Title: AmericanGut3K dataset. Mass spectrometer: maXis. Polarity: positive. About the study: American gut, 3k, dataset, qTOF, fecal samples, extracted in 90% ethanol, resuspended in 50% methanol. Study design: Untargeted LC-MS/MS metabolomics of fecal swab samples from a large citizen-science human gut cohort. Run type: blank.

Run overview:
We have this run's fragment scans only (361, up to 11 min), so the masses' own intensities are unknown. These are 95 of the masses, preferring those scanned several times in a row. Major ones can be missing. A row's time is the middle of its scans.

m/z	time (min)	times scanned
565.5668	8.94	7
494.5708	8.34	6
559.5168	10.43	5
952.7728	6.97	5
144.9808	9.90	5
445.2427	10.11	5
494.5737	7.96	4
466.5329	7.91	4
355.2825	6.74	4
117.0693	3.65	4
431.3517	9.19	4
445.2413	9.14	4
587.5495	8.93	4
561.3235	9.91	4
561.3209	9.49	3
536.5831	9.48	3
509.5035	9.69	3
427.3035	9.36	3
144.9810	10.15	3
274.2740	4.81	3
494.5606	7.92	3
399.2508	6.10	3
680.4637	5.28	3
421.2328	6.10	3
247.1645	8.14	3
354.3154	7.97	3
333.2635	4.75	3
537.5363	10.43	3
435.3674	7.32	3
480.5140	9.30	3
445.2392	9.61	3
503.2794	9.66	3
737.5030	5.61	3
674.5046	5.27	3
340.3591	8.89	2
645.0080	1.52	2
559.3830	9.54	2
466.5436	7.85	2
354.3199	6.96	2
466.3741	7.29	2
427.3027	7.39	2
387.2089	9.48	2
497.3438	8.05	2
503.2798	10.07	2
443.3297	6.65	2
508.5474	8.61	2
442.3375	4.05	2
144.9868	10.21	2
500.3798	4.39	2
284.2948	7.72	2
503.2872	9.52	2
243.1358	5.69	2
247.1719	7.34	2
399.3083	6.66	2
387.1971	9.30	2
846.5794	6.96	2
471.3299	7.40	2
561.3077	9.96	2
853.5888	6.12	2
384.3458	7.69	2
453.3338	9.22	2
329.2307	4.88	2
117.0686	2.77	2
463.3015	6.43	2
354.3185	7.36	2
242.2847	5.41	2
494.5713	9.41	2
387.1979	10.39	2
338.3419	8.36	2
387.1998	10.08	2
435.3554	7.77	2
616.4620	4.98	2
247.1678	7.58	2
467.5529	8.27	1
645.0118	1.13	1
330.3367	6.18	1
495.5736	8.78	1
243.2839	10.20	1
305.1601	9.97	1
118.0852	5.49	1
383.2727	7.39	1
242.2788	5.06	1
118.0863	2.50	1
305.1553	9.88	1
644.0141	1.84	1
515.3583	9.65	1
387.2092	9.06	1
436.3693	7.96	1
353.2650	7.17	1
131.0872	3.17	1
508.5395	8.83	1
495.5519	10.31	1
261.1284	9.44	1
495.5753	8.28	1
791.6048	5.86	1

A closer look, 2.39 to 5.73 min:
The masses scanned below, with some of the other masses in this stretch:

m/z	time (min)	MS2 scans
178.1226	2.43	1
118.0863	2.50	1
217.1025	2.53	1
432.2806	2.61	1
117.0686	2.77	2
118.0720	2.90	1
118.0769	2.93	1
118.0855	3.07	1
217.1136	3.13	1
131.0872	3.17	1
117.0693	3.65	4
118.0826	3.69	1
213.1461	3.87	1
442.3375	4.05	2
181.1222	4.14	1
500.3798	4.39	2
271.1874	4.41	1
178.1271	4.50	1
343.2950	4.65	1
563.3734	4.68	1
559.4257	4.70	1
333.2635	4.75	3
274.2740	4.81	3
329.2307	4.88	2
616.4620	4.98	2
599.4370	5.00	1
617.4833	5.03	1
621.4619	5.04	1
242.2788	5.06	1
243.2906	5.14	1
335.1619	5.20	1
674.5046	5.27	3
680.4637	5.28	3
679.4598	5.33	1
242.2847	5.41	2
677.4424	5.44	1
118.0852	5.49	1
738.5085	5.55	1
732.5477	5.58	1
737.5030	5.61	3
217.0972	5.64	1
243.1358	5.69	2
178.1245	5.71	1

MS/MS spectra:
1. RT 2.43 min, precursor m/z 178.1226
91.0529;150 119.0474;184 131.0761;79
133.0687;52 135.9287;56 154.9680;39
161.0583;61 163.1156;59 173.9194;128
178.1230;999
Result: Composition C11H16NO+; not identified further. This scan alone may not settle the call.

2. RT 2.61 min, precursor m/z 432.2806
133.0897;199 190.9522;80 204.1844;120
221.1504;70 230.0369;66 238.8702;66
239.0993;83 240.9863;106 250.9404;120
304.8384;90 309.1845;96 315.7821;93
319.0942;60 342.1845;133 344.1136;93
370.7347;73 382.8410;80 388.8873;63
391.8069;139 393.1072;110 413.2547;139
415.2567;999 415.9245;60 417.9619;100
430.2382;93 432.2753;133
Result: Composition C18H42NO10+; not identified further. This scan alone may not settle the call.

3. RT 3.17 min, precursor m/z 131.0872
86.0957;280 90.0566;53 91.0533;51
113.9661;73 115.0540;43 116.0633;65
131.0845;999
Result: Small ions: 115.0540 C9H7+.

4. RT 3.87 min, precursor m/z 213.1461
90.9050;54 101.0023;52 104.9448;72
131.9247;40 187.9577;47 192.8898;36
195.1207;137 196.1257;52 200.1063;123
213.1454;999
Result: Ion formula probably C10H22NaO3+. This ion alone may not settle the call.

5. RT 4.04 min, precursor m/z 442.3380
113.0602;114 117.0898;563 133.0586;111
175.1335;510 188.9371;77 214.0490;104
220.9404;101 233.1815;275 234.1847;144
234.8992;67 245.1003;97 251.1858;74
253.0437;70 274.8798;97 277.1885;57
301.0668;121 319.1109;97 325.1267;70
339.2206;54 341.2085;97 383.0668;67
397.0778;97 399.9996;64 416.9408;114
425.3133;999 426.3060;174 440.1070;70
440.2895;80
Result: Ion formula probably C21H48NO8+.

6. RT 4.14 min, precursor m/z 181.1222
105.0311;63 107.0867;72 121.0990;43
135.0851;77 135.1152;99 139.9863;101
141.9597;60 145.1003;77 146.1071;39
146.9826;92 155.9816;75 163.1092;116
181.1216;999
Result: Mass differences fit 2 H2O to 145.1003. Likely formula C11H16O2 ([M+H]+, ion C11H17O2+).

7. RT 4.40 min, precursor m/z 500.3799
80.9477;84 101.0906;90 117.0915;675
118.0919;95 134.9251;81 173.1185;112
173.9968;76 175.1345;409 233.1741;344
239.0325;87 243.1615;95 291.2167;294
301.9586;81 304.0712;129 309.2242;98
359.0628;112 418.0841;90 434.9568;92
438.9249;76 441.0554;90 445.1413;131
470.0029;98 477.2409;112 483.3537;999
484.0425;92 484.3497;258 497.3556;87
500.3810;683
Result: Mass differences fit NH3 to 483.3537. Ion formula probably C24H54NO9+.

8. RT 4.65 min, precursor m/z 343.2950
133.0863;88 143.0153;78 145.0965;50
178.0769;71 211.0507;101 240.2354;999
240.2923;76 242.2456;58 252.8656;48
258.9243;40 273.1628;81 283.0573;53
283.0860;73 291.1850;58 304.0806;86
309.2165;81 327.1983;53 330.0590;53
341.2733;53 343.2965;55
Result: Composition C19H39N2O3+; not identified further. Some main peaks are unassigned, so the spectrum may be mixed.

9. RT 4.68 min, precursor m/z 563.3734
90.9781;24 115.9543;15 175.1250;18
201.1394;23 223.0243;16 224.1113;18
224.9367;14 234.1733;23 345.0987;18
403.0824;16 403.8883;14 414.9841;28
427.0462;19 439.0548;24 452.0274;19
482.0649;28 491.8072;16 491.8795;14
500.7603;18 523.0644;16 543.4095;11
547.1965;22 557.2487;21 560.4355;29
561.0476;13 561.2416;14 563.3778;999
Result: Ion formula probably C27H56NaO10+. This ion alone may not settle the call.

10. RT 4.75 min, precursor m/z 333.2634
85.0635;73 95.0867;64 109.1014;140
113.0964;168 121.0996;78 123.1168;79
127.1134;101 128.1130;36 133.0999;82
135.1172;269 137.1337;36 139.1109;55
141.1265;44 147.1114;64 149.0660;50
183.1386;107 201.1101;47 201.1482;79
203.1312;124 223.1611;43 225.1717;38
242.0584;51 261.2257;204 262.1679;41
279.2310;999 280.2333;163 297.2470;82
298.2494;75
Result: Mass differences fit 3 H2O to 279.2310. Likely formula C18H36O5 ([M+H]+, ion C18H37O5+).
Chance of each structure for C18H36O5 [M+H]+: Isophloionolic acid, O=C(O)CCCCCCCC(O)C(O)CCCCCCCCO 0.14; 9,10,13-trihydroxystearic acid, CCCCCC(O)CCC(O)C(O)CCCCCCCC(=O)O 0.10; 9,10,12-trihydroxyoctadecanoic acid, CCCCCCC(O)CC(O)C(O)CCCCCCCC(=O)O 0.07; 9,10,14-trihydroxyoctadecanoic acid, CCCCC(O)CCCC(O)C(O)CCCCCCCC(=O)O 0.04; 10,13,16-trihydroxyoctadecanoic acid, CCC(O)CCC(O)CCC(O)CCCCCCCCC(=O)O 0.03; none of these 0.62

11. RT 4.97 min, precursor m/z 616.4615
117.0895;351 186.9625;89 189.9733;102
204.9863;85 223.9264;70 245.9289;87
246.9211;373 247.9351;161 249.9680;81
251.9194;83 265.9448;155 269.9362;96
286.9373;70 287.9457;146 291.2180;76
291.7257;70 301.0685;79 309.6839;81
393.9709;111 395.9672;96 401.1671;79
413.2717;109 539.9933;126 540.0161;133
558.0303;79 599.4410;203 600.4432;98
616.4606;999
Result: Ion formula probably C30H66NO11+. This scan alone may not settle the call. Some main peaks are unassigned, so the spectrum may be mixed.

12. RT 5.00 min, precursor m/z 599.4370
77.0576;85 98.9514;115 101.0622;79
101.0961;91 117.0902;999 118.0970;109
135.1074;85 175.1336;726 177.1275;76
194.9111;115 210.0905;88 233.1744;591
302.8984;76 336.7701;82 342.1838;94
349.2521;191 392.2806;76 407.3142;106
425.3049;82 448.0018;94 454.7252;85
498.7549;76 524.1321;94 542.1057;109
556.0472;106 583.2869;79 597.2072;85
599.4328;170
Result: [M+H]+ of C30H62O11; best candidate, uncertain: PPG (10), CC(O)COC(C)COC(C)COC(C)COC(C)COC(C)COC(C)COC(C)COC(C)COC(C)CO.
Chance of each structure for C30H62O11 [M+H]+: PPG (10), CC(O)COC(C)COC(C)COC(C)COC(C)COC(C)COC(C)COC(C)COC(C)COC(C)CO 0.52; CC(O)COC(C)COC(C)COC(C)COC(C)COCC(C)OCC(C)OCC(C)OCC(C)OCC(C)O 0.19; none of these 0.29

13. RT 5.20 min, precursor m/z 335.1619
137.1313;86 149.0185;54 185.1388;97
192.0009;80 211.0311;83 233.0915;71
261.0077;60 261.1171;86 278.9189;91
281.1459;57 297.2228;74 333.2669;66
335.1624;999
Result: Ion formula probably C20H24NaO3+. This ion alone may not settle the call.

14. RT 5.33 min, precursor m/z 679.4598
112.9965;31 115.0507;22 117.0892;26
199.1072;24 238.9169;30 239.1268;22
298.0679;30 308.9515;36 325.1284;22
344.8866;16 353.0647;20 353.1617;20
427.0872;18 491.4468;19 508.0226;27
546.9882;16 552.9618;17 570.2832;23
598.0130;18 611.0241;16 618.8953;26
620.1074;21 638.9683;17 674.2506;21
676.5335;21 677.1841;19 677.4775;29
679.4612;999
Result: Ion formula probably C33H68NaO12+. This ion alone may not settle the call.

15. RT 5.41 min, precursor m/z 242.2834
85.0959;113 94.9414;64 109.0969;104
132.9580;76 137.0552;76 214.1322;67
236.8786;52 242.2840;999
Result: Ion formula probably C16H36N+.

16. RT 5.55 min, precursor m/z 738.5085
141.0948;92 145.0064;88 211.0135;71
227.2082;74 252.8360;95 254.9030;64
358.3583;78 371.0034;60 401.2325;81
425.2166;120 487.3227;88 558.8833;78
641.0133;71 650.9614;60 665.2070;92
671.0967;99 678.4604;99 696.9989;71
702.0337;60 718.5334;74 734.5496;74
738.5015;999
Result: Ion formula probably C41H73NO8P+. This scan alone may not settle the call.

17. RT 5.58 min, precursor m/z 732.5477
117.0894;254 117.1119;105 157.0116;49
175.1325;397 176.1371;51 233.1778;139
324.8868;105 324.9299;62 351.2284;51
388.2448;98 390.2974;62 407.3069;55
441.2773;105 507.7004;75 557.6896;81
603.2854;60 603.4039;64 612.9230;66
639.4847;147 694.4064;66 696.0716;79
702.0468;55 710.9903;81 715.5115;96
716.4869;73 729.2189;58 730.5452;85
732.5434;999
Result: Ion formula probably C36H78NO13+. This scan alone may not settle the call.

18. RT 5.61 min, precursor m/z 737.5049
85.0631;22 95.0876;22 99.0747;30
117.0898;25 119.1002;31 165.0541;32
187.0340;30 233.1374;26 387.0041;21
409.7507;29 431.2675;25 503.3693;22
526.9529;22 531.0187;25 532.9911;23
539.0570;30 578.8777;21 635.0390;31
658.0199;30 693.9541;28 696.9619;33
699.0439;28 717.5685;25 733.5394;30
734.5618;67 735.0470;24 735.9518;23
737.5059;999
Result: Composition C36H74NaO13+; not identified further. This ion alone may not settle the call.

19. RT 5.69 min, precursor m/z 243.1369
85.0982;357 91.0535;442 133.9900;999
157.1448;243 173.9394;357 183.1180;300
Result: Ion formula probably C14H20NaO2+. This scan alone may not settle the call.

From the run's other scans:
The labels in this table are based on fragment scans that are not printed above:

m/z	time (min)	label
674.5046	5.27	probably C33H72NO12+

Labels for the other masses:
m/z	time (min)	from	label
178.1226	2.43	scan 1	probably C11H16NO+
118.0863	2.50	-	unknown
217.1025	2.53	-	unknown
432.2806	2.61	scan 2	probably C18H42NO10+
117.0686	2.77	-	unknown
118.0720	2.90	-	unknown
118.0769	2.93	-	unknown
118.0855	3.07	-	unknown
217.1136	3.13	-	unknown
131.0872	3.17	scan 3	unknown
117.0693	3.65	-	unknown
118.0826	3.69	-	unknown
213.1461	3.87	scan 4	tentatively C10H22NaO3+
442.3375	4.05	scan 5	tentatively C21H48NO8+
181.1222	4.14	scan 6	probably C11H16O2 [M+H]+
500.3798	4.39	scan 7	tentatively C24H54NO9+
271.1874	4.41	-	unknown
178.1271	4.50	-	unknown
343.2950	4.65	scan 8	probably C19H39N2O3+ (the spectrum may be mixed)
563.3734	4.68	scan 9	tentatively C27H56NaO10+
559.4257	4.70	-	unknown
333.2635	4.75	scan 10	probably C18H36O5 [M+H]+
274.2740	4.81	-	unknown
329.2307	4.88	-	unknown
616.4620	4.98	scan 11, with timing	probably [M+NH4]+ of the molecule that gives 599.4370 (tentatively PPG (10)), usually a lab contaminant
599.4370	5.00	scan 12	tentatively PPG (10), C30H62O11 [M+H]+, usually a lab contaminant
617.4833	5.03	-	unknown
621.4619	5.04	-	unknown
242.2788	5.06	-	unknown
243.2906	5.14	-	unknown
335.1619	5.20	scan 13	tentatively C20H24NaO3+
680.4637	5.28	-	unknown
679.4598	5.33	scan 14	tentatively C33H68NaO12+
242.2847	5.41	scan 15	tentatively C16H36N+
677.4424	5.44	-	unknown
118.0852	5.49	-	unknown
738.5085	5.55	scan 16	tentatively C41H73NO8P+
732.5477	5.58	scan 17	tentatively C36H78NO13+
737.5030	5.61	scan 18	probably C36H74NaO13+
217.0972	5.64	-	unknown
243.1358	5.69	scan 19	tentatively C14H20NaO2+
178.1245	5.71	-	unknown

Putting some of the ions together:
- At 5.00 min, 2 masses probably come from one molecule, tentatively PPG (10) (C30H62O11), usually a lab contaminant: 599.4370 [M+H]+ and 616.4620 [M+NH4]+.